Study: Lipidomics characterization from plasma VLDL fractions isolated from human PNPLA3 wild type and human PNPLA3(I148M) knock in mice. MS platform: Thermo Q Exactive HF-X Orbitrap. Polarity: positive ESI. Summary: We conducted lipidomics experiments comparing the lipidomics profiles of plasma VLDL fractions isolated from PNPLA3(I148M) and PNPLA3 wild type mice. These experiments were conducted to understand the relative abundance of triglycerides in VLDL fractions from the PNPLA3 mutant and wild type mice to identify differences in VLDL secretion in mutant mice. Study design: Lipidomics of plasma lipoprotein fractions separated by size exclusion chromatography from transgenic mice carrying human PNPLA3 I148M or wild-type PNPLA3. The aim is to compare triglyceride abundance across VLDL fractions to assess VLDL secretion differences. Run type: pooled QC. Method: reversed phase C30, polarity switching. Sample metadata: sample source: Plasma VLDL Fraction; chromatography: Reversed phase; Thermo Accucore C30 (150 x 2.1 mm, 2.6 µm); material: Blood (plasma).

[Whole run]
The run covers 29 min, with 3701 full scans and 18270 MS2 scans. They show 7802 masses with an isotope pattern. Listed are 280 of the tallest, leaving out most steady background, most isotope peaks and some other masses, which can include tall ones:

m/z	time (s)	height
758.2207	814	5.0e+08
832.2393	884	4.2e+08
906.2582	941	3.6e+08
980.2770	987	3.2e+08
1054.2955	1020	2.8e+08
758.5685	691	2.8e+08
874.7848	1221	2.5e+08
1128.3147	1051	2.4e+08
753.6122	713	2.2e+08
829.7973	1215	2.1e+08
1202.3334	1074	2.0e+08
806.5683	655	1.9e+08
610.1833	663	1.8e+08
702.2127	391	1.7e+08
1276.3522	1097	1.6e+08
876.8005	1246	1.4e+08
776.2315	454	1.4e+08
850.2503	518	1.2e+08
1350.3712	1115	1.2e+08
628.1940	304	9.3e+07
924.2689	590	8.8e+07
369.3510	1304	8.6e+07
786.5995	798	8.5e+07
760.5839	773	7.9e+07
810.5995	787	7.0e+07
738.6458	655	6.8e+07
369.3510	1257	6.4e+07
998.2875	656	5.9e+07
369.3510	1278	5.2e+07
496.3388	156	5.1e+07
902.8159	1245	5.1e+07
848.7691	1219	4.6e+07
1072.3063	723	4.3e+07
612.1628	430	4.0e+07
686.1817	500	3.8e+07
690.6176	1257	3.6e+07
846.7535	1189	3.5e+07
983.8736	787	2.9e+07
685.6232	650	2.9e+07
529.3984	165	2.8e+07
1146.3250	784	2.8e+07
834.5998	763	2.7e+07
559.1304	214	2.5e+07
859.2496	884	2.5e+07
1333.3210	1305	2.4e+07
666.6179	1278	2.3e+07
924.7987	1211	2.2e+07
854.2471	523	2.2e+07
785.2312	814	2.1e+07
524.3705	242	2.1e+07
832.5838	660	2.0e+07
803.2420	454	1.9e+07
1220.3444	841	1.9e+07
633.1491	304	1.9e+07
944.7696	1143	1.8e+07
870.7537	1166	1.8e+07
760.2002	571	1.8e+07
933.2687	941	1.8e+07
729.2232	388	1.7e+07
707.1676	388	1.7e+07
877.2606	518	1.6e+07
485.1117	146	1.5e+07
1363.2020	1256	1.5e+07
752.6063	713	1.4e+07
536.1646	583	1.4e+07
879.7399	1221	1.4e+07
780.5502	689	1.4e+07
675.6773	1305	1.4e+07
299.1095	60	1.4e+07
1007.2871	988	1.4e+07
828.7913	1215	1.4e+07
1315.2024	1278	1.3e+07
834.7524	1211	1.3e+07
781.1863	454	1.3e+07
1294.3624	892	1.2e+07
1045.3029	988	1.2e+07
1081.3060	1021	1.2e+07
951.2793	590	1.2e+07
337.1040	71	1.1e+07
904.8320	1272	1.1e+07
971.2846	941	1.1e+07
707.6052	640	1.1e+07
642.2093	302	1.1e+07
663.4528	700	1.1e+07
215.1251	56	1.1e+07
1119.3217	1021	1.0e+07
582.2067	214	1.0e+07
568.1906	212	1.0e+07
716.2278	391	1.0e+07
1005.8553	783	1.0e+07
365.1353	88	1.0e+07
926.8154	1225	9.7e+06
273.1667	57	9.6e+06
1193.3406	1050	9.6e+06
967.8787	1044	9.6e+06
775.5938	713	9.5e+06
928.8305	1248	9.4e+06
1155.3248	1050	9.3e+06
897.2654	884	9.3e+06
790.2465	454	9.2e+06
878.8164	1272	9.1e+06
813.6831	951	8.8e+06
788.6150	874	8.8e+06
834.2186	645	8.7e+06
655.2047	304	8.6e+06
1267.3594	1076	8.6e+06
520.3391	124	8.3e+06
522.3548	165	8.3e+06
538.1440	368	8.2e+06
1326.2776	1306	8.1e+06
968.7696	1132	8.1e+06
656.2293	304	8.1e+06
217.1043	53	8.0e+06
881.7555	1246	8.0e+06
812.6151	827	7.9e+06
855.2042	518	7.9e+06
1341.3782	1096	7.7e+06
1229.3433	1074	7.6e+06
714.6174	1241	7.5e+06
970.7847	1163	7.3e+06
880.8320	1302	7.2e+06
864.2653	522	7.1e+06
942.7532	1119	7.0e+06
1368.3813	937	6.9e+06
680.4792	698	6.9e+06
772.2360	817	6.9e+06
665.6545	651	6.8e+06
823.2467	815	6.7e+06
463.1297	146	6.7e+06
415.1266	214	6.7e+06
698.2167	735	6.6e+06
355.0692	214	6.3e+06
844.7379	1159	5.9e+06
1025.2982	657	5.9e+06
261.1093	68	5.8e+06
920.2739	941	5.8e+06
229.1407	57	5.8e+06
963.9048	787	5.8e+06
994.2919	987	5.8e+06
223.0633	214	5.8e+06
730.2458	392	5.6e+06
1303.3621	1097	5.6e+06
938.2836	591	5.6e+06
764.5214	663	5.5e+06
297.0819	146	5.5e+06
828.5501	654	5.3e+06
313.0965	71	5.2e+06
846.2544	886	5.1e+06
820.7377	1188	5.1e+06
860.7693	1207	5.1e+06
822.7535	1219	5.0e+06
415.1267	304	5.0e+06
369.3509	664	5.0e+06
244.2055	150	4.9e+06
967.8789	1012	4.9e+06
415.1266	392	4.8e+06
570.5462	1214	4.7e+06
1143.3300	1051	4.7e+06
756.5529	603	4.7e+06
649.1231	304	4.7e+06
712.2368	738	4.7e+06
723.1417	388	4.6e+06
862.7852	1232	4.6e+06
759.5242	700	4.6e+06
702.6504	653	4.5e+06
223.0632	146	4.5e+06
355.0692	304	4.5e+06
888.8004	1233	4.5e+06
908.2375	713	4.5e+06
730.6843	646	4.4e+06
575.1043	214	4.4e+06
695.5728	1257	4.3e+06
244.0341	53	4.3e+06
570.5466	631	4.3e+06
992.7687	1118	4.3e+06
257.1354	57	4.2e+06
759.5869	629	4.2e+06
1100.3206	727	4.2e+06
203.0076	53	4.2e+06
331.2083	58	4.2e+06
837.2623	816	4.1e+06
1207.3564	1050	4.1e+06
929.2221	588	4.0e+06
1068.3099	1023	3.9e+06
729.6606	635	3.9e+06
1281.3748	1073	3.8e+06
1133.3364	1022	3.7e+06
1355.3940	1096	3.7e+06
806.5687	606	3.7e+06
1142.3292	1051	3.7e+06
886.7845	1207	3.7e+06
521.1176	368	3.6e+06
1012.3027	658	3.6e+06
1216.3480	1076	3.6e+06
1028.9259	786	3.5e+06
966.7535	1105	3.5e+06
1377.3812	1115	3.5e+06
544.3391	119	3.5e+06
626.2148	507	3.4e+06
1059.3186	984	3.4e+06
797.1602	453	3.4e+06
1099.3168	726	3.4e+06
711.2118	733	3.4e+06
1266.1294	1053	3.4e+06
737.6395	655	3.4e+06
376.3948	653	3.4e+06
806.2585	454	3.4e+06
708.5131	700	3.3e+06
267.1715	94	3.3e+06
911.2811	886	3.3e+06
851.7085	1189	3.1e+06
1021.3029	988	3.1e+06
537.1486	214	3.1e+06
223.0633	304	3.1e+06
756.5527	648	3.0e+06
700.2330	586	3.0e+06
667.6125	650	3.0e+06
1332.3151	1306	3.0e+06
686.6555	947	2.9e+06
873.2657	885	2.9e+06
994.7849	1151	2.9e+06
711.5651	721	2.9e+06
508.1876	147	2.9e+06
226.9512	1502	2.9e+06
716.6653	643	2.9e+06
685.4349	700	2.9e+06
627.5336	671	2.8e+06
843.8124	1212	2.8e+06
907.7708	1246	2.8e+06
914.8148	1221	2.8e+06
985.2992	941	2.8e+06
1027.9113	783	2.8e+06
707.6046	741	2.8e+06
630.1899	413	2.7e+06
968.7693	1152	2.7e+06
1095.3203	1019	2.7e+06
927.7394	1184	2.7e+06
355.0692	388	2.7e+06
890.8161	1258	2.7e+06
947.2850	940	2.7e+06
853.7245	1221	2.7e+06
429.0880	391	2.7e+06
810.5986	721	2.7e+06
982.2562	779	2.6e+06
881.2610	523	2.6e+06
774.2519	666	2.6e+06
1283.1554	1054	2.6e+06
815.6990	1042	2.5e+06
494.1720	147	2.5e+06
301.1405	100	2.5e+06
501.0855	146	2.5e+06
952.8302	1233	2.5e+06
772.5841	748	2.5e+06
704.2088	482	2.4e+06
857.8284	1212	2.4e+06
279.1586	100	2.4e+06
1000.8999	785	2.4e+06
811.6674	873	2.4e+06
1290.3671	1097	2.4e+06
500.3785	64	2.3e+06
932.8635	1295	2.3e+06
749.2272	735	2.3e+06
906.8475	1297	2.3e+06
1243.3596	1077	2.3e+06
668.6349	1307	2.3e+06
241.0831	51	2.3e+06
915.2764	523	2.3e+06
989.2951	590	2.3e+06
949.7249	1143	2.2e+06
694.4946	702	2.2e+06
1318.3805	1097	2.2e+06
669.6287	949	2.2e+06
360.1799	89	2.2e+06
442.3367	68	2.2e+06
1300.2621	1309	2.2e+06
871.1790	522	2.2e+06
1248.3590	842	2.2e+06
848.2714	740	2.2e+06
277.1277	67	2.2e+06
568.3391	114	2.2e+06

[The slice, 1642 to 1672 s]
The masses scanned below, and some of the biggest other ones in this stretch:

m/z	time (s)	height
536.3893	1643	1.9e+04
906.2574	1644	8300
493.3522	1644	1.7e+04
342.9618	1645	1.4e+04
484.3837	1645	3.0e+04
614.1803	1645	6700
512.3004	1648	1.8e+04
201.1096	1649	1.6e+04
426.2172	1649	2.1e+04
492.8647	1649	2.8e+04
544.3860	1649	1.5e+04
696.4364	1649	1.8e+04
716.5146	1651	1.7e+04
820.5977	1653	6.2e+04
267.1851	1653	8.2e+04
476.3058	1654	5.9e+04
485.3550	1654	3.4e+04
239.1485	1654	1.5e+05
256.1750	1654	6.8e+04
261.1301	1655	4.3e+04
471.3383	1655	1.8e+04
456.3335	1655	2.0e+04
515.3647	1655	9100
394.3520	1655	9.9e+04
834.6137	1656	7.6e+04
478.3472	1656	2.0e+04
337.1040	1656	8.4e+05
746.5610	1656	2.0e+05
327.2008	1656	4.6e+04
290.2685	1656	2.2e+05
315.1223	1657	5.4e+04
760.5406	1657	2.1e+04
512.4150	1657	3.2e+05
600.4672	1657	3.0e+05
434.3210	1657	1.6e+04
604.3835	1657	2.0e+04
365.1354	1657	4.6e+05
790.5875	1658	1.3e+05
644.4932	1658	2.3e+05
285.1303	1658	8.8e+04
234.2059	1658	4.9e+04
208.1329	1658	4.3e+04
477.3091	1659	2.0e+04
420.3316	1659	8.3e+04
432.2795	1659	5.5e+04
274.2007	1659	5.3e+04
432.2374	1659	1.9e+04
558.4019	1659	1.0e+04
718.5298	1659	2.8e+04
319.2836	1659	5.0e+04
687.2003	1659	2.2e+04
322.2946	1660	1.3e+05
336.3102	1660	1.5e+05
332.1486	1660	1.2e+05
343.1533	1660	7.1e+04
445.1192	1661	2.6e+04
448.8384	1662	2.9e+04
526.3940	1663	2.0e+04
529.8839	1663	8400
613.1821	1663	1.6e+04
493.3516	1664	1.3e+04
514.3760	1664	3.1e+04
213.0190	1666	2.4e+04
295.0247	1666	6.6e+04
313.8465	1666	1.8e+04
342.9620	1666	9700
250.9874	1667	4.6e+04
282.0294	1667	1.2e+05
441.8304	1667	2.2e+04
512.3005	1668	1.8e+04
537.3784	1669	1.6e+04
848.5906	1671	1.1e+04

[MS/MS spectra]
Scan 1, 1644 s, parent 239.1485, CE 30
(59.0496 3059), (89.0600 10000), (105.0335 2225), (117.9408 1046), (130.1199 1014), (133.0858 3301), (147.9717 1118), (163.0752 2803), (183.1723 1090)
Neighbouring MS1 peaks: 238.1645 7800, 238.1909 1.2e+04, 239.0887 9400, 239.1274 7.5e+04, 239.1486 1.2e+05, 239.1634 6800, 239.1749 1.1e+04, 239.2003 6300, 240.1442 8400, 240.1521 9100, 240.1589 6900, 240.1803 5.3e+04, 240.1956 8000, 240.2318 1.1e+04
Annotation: Assigned product ions: 133.0858 C6H13O3+, 89.0600 C4H9O2+. Ion C10H23O6+, likely [M+H]+ of C10H22O6; structure open. (p = 0.97)

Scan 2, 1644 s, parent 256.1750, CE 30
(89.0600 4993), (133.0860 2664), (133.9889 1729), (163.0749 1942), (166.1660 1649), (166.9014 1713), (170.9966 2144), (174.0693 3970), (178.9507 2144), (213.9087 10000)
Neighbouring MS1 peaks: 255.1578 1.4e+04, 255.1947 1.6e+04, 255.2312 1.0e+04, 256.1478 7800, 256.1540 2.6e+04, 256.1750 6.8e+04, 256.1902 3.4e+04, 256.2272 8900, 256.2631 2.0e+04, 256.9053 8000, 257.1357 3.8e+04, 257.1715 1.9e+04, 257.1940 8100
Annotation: The ion is C10H26NO6+. This ion alone may not settle the call. Some main peaks are unassigned, so the spectrum may be mixed. The spectrum may be mixed.

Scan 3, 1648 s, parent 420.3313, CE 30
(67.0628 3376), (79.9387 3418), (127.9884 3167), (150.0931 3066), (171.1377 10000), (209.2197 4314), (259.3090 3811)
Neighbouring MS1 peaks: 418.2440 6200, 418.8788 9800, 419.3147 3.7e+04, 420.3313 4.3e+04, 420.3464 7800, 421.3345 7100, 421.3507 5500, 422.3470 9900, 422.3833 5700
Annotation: Best ion formula, uncertain: C22H46NO6+.

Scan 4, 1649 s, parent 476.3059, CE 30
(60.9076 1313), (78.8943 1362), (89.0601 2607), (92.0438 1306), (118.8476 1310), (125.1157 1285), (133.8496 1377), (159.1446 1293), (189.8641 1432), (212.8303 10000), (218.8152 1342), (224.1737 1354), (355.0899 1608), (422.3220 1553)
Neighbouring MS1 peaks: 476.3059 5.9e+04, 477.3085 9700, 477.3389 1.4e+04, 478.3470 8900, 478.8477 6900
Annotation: Best ion formula, uncertain: C20H46NO11+. This scan alone may not settle the call. Some main peaks are unassigned, so the spectrum may be mixed.

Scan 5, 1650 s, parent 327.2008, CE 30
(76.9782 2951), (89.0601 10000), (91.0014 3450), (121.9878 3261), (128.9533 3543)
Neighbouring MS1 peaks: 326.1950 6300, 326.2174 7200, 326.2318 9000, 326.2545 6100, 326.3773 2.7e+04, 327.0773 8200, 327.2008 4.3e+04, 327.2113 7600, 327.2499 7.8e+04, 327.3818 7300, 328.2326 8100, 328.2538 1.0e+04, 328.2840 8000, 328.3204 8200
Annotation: [M+H]+ of C14H30O8, probably heptaethylene glycol, OCCOCCOCCOCCOCCOCCOCCO. The spectrum may be mixed.

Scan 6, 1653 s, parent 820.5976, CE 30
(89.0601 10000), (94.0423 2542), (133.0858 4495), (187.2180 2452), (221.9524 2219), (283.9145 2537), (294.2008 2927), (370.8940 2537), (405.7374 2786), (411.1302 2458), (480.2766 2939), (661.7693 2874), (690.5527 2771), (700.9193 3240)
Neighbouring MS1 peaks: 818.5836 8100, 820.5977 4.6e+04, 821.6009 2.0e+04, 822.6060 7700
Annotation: By mass alone: 133.0858 C6H13O3+, 89.0601 C4H9O2+. Often a marker: 133.0858 (polyethylene glycol unit), 89.0601 (polyethylene glycol unit); isomers are possible.

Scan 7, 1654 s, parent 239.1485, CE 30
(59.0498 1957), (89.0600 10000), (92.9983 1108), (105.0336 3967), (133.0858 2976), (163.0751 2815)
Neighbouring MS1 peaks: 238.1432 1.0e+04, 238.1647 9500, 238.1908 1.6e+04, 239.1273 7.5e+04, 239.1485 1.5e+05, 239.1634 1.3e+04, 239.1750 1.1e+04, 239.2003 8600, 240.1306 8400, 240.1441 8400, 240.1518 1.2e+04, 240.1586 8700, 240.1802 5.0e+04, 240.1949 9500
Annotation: Tentatively pentaethylene glycol, OCCOCCOCCOCCOCCO or a related isomer (C10H22O6, [M+H]+). (p = 0.62).
Structure candidates for C10H22O6 [M+H]+, most likely first: pentaethylene glycol, OCCOCCOCCOCCOCCO (0.26) | something else (0.74)

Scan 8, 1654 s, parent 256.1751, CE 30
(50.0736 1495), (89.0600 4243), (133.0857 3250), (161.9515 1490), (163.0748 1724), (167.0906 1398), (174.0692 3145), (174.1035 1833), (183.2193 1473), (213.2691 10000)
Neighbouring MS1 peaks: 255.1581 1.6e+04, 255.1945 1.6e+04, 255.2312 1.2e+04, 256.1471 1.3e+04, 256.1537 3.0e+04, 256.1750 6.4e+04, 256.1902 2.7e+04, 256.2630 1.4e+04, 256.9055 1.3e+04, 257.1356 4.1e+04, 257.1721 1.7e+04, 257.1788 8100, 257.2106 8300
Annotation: The ion is C10H26NO6+. This ion alone may not settle the call. Some main peaks are unassigned, so the spectrum may be mixed. The spectrum may be mixed.

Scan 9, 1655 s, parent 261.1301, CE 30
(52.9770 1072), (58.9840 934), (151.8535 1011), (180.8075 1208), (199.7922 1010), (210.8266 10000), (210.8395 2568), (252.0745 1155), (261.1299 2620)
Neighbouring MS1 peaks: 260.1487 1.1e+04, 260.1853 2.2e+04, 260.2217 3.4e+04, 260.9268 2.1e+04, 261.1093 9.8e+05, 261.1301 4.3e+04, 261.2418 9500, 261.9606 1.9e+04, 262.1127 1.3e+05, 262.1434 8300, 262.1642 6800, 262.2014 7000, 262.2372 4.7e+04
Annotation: The ion is C10H22NaO6+. This ion alone may not settle the call. The spectrum may be mixed.

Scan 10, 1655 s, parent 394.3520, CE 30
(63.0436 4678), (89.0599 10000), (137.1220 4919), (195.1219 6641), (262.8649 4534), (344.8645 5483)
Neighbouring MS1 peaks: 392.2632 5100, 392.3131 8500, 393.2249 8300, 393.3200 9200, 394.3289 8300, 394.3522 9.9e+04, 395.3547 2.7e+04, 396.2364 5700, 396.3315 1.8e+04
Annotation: The ion is C21H48NO5+. This scan alone may not settle the call.

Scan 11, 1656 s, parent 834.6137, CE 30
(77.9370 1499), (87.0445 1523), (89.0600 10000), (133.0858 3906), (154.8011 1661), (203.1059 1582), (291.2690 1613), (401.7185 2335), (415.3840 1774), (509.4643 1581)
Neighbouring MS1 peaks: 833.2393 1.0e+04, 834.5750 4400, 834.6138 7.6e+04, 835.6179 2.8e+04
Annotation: Assigned ions: 133.0858 C6H13O3+, 89.0600 C4H9O2+. Ion C41H88NO15+, likely [M+NH4]+ of C41H84O15; structure open. (p = 0.74).
Structure candidates for C41H84O15 [M+NH4]+, most likely first: CCCCCCCCCCCCCOCCOCCOCCOCCOCCOCCOCCOCCOCCOCCOCCOCCOCCOCCO (0.36) | something else (0.64)

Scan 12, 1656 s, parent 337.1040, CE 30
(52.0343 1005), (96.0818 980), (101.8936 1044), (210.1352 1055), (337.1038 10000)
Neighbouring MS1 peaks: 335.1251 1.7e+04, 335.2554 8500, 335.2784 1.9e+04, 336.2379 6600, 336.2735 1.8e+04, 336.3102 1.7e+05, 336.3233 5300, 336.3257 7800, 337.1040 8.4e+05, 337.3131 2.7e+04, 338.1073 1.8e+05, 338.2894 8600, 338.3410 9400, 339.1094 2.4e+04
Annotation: Best ion formula, uncertain: C18H18NaO5+. This ion alone may not settle the call.

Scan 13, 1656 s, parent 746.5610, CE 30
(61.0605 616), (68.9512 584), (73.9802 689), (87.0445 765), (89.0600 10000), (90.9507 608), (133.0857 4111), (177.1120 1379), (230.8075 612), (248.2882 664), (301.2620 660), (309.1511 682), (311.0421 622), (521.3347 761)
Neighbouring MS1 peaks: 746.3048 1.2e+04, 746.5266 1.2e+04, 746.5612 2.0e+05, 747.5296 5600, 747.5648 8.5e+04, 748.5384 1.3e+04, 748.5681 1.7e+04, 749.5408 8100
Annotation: Fragments: 177.1120 C8H17O4+, 133.0857 C6H13O3+, 89.0600 C4H9O2+, 87.0445 C4H7O2+. Tentatively CCCCCCCCCCCCCOCCOCCOCCOCCOCCOCCOCCOCCOCCOCCOCCOCCO or a related isomer (C37H76O13, [M+NH4]+). (p = 0.52).
Structure candidates for C37H76O13 [M+NH4]+, most likely first: CCCCCCCCCCCCCOCCOCCOCCOCCOCCOCCOCCOCCOCCOCCOCCOCCO (0.27) | CC(C)CCCCCCCCCCOCCOCCOCCOCCOCCOCCOCCOCCOCCOCCOCCOCCO (0.04) | something else (0.69)

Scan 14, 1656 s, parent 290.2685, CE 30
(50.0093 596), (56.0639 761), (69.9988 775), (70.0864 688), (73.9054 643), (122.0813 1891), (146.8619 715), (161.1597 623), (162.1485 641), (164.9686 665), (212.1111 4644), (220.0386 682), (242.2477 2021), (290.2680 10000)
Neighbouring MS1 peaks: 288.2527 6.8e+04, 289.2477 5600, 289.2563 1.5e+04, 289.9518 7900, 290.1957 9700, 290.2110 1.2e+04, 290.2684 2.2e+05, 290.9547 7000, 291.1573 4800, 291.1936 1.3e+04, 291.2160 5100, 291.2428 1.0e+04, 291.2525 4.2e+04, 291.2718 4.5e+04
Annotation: By mass alone: 162.1485 C8H20NO2+, 122.0813 C4H12NO3+.

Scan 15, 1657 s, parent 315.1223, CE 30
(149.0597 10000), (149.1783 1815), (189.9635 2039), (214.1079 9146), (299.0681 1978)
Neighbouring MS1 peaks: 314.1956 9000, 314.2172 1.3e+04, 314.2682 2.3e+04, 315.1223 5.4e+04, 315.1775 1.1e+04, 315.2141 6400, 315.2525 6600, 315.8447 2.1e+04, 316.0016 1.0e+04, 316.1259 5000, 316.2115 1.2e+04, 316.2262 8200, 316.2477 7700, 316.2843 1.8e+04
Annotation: Best ion formula, uncertain: C18H19O5+. This ion alone may not settle the call. Some main peaks are unassigned, so the spectrum may be mixed.

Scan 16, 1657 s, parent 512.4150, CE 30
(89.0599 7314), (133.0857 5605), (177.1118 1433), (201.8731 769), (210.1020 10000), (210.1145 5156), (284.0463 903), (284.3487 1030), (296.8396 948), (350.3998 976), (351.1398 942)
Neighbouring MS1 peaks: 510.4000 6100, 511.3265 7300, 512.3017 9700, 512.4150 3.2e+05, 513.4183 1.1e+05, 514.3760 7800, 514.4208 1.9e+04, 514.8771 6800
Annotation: By mass alone: 133.0857 C6H13O3+, 89.0599 C4H9O2+. Often a marker: 133.0857 (polyethylene glycol unit), 89.0599 (polyethylene glycol unit); isomers are possible.

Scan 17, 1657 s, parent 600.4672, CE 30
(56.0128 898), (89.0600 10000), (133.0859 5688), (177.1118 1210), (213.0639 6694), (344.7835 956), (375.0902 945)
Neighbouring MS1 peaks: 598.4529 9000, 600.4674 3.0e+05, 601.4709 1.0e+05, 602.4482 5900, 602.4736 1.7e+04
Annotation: Fragment formulas: 177.1118 C8H17O4+, 133.0859 C6H13O3+, 89.0600 C4H9O2+. [M+NH4]+ of C30H62O10; probably Polidocanol, CCCCCCCCCCCCOCCOCCOCCOCCOCCOCCOCCOCCOCCO or a near isomer. (p = 0.78)

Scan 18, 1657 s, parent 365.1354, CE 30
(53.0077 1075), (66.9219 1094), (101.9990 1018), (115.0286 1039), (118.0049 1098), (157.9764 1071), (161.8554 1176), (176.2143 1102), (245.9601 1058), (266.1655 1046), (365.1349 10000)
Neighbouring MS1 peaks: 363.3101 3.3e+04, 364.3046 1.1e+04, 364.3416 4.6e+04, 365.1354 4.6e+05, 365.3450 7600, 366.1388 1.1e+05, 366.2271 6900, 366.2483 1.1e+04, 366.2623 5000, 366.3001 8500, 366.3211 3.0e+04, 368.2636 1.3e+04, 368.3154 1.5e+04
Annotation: Best ion formula, uncertain: C20H22NaO5+. This ion alone may not settle the call.

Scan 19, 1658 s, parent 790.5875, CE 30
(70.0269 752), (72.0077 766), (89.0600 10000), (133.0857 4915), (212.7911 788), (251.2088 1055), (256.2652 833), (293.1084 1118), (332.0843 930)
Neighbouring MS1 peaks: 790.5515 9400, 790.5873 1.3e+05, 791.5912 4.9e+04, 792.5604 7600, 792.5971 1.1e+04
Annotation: By mass alone: 133.0857 C6H13O3+, 89.0600 C4H9O2+, 72.0077 C2H2NO2+. Often a marker: 133.0857 (polyethylene glycol unit), 89.0600 (polyethylene glycol unit); isomers are possible.

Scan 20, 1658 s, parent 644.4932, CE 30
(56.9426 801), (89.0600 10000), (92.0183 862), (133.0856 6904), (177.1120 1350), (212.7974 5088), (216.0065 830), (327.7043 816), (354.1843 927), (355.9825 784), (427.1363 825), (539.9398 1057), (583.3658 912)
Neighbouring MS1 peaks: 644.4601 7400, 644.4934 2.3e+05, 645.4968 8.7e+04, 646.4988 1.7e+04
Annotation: Peaks explained: 177.1120 C8H17O4+, 133.0856 C6H13O3+, 89.0600 C4H9O2+. [M+NH4]+ of C32H66O11; probably CCCCCCCCCCCCOCCOCCOCCOCCOCCOCCOCCOCCOCCOCCO or a near isomer. (p = 0.72)

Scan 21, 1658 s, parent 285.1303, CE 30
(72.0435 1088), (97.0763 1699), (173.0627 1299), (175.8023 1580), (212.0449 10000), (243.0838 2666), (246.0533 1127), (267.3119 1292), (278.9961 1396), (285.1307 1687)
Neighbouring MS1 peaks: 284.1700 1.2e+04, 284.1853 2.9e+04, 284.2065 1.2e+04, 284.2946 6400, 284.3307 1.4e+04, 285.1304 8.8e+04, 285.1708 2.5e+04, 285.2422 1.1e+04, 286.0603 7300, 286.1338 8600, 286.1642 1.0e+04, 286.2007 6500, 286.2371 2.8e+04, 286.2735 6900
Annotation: Neutral losses: C3H6 to 243.0838.

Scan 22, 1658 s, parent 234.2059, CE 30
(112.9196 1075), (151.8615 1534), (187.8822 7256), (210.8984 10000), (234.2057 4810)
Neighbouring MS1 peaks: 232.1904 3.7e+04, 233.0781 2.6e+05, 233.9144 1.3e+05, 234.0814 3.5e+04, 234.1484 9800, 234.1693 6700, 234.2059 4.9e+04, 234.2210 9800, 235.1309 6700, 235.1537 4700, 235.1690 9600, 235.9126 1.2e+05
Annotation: Reads as inorganic or metal-containing ion. (p = 0.80) The spectrum may be mixed.

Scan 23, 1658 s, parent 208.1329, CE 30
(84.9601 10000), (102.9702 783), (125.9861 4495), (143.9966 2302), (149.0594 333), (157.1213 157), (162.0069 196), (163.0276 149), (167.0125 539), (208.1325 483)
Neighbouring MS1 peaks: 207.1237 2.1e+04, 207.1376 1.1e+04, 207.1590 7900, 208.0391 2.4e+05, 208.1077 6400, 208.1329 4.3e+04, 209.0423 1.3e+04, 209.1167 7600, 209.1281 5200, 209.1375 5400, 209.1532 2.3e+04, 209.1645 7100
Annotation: Best ion formula, uncertain: C12H18NO2+. Some main peaks are unassigned, so the spectrum may be mixed. The spectrum may be mixed.

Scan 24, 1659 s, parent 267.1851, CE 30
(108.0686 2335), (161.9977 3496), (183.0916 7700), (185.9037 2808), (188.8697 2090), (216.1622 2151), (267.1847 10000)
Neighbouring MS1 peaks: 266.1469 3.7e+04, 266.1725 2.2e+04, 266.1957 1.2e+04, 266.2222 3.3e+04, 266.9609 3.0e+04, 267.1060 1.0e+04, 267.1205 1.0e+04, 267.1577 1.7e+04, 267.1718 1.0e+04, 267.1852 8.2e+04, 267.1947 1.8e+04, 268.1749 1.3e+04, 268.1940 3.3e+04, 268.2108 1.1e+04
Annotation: Best ion formula, uncertain: C18H23N2+. (p = 0.65) The spectrum may be mixed.
Structure candidates for C18H22N2 [M+H]+, most likely first: 1-N-cyclohexyl-4-N-phenylbenzene-1,4-diamine, c1ccc(Nc2ccc(NC3CCCCC3)cc2)cc1 (0.16) | CC(C)CC(C)N=C1C=CC(=Nc2ccccc2)C=C1 (0.06) | something else (0.78)

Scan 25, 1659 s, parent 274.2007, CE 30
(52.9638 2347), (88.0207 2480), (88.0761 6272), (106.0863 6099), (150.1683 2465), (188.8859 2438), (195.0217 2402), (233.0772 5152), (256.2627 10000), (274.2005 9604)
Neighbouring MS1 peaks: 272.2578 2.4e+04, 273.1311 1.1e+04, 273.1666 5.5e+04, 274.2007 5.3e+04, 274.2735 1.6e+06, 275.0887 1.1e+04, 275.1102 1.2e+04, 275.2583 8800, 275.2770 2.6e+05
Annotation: Best ion formula, uncertain: C14H28NO4+. This spectrum alone may not be enough to confirm it. The spectrum may be mixed.

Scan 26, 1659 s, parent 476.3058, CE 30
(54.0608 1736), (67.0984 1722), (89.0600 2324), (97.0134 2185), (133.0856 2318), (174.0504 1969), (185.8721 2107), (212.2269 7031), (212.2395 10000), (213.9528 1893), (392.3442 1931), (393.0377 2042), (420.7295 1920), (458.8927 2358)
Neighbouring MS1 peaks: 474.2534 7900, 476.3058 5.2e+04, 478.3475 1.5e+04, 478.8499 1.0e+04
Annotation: Fragment formulas: 133.0856 C6H13O3+, 89.0600 C4H9O2+. Best ion formula, uncertain: C20H46NO11+. Some main peaks are unassigned, so the spectrum may be mixed.

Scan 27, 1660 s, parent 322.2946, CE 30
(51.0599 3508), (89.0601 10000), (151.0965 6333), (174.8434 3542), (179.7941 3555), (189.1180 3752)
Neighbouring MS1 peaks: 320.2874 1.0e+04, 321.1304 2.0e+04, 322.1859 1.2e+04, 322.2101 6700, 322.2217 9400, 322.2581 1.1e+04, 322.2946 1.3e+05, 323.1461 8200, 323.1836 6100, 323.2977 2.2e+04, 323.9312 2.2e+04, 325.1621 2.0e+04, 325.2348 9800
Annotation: Best ion formula, uncertain: C17H40NO4+. (p = 0.56).
Structure candidates for C17H36O4 [M+NH4]+, most likely first: 2-[2-(2-undecoxyethoxy)ethoxy]ethanol, CCCCCCCCCCCOCCOCCOCCO (0.43) | something else (0.57)

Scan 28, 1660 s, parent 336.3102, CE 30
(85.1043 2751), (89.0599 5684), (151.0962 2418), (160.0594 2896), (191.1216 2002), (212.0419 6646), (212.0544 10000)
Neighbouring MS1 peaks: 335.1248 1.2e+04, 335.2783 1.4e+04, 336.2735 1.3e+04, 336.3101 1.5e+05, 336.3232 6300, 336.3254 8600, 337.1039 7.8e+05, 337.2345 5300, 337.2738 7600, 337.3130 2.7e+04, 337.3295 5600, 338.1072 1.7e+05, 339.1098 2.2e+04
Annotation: Best ion formula, uncertain: C18H42NO4+. This ion alone may not settle the call. Some main peaks are unassigned, so the spectrum may be mixed.

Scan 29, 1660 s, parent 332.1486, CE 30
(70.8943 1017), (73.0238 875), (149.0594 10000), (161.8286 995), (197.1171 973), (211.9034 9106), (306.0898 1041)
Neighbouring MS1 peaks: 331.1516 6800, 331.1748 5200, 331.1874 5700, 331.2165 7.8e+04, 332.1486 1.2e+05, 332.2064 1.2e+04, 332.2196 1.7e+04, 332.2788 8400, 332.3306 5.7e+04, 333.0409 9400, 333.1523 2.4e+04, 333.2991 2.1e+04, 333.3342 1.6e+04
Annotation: Fragment formulas: 197.1171 C11H17O3+, 149.0594 C9H9O2+. Best ion formula, uncertain: C18H22NO5+.

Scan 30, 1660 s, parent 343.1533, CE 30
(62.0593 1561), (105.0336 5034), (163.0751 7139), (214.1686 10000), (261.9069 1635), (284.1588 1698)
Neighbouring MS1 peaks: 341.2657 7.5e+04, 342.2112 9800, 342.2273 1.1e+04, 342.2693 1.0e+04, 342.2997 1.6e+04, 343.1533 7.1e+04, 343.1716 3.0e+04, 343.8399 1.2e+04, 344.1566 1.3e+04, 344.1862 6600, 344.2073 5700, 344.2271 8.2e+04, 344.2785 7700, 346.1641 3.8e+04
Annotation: Peaks explained: 163.0751 C10H11O2+, 105.0336 C7H5O+. Best ion formula, uncertain: C20H23O5+. Some main peaks are unassigned, so the spectrum may be mixed.

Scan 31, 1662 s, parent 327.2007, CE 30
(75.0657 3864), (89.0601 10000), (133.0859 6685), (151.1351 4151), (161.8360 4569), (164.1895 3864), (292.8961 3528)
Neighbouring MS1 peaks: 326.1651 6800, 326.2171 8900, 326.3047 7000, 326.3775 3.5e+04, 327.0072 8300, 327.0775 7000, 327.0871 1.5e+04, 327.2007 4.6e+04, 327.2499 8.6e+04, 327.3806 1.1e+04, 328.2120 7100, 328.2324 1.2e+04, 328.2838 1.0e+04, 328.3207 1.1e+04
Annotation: Tentatively heptaethylene glycol, OCCOCCOCCOCCOCCOCCOCCO (C14H30O8, [M+H]+). The spectrum may be mixed.

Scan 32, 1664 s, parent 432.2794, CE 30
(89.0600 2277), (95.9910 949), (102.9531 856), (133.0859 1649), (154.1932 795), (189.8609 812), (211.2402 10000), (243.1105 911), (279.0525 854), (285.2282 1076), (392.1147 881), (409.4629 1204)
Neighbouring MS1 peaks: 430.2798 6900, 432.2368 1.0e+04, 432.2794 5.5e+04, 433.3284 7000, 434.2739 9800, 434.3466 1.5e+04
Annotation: By mass alone: 133.0859 C6H13O3+, 89.0600 C4H9O2+. Often a marker: 133.0859 (polyethylene glycol unit), 89.0600 (polyethylene glycol unit); isomers are possible.

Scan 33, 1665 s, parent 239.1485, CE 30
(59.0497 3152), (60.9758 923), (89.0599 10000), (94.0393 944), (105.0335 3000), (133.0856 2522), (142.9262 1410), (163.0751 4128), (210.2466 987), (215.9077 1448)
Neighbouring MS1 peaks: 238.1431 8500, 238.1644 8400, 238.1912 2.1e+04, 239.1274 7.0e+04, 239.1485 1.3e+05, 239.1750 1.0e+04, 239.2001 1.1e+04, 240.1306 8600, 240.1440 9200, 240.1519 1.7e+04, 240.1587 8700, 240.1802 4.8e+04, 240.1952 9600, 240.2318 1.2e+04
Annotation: Ion C10H23O6+, likely [M+H]+ of C10H22O6; structure open. (p = 0.96)

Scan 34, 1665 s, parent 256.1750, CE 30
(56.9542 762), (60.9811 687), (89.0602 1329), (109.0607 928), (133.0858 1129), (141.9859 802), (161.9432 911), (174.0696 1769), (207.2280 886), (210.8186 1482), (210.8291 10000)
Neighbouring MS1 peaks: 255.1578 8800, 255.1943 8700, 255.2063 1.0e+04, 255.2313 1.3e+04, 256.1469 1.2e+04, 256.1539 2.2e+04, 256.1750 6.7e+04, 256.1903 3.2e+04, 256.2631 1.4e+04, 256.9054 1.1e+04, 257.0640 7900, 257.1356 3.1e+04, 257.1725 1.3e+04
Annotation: The ion is C10H26NO6+. This ion alone may not settle the call. Some main peaks are unassigned, so the spectrum may be mixed. The spectrum may be mixed.

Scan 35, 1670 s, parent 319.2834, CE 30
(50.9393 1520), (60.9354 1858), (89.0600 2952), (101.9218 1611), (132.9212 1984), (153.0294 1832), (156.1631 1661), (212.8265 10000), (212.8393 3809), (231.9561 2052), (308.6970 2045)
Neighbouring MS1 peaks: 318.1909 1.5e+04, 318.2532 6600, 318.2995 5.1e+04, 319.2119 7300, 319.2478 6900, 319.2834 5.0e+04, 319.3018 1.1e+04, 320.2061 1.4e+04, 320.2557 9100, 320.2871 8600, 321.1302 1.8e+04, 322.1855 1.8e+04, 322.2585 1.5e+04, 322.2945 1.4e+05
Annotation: By mass alone: 89.0600 C4H9O2+. Often a marker: 89.0600 (polyethylene glycol unit); isomers are possible.

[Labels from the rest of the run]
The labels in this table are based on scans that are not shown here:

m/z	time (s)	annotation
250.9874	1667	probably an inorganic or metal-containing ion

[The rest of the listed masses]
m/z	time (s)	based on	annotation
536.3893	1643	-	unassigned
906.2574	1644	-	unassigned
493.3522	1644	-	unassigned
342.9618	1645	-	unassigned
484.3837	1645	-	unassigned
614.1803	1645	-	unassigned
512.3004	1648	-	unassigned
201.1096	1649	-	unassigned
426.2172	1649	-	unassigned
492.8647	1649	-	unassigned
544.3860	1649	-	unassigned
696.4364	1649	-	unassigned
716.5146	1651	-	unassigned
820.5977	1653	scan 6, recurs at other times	unassigned (perhaps background, or a peak's tail)
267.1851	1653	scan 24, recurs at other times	tentatively C18H23N2+ (the spectrum may be mixed) (perhaps background, or a peak's tail)
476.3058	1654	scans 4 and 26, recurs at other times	tentatively C20H46NO11+ (the spectrum may be mixed) (perhaps background, or a peak's tail)
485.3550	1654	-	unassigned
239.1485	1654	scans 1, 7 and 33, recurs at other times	tentatively pentaethylene glycol or an isomer, C10H22O6 [M+H]+, usually a lab contaminant (perhaps background, or a peak's tail)
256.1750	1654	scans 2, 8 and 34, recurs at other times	probably C10H26NO6+ (the spectrum may be mixed) (perhaps background, or a peak's tail)
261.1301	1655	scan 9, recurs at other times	probably C10H22NaO6+ (the spectrum may be mixed) (perhaps background, or a peak's tail)
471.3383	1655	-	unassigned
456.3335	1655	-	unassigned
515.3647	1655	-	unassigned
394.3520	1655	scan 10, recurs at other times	probably C21H48NO5+ (perhaps background, or a peak's tail)
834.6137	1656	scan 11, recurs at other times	probably C41H84O15 [M+NH4]+ (perhaps background, or a peak's tail)
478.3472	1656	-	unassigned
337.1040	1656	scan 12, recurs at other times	tentatively C18H18NaO5+ (perhaps background, or a peak's tail)
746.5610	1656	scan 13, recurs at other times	tentatively CCCCCCCCCCCCCOCCOCCOCCOCCOCCOCCOCCOCCOCCOCCOCCOCCO or an isomer, C37H76O13 [M+NH4]+, usually a lab contaminant (perhaps background, or a peak's tail)
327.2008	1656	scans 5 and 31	likely heptaethylene glycol, C14H30O8 [M+H]+ (the spectrum may be mixed), usually a lab contaminant
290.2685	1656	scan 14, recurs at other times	unassigned (perhaps background, or a peak's tail)
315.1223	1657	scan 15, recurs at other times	tentatively C18H19O5+ (the spectrum may be mixed) (perhaps background, or a peak's tail)
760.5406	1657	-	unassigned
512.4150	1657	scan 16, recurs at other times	unassigned (perhaps background, or a peak's tail)
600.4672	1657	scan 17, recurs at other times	likely Polidocanol or an isomer, C30H62O10 [M+NH4]+, usually a lab contaminant (perhaps background, or a peak's tail)
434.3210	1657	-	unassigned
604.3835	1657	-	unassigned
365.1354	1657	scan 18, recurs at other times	tentatively C20H22NaO5+ (perhaps background, or a peak's tail)
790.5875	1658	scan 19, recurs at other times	unassigned (perhaps background, or a peak's tail)
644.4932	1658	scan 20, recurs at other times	likely CCCCCCCCCCCCOCCOCCOCCOCCOCCOCCOCCOCCOCCOCCO or an isomer, C32H66O11 [M+NH4]+, usually a lab contaminant (perhaps background, or a peak's tail)
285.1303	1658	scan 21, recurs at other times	unassigned (perhaps background, or a peak's tail)
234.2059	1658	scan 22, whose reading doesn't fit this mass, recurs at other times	unassigned (perhaps background, or a peak's tail)
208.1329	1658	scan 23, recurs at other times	tentatively C12H18NO2+ (the spectrum may be mixed) (perhaps background, or a peak's tail)
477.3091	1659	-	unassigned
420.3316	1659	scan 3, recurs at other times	tentatively C22H46NO6+ (perhaps background, or a peak's tail)
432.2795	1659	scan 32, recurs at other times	unassigned (perhaps background, or a peak's tail)
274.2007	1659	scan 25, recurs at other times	tentatively C14H28NO4+ (the spectrum may be mixed) (perhaps background, or a peak's tail)
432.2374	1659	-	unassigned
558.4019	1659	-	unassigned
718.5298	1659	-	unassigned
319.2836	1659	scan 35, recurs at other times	unassigned (perhaps background, or a peak's tail)
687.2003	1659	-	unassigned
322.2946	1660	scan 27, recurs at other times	tentatively C17H40NO4+ (perhaps background, or a peak's tail)
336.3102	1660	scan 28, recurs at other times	tentatively C18H42NO4+ (the spectrum may be mixed) (perhaps background, or a peak's tail)
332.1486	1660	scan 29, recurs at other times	tentatively C18H22NO5+ (perhaps background, or a peak's tail)
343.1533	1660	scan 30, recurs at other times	tentatively C20H23O5+ (the spectrum may be mixed) (perhaps background, or a peak's tail)
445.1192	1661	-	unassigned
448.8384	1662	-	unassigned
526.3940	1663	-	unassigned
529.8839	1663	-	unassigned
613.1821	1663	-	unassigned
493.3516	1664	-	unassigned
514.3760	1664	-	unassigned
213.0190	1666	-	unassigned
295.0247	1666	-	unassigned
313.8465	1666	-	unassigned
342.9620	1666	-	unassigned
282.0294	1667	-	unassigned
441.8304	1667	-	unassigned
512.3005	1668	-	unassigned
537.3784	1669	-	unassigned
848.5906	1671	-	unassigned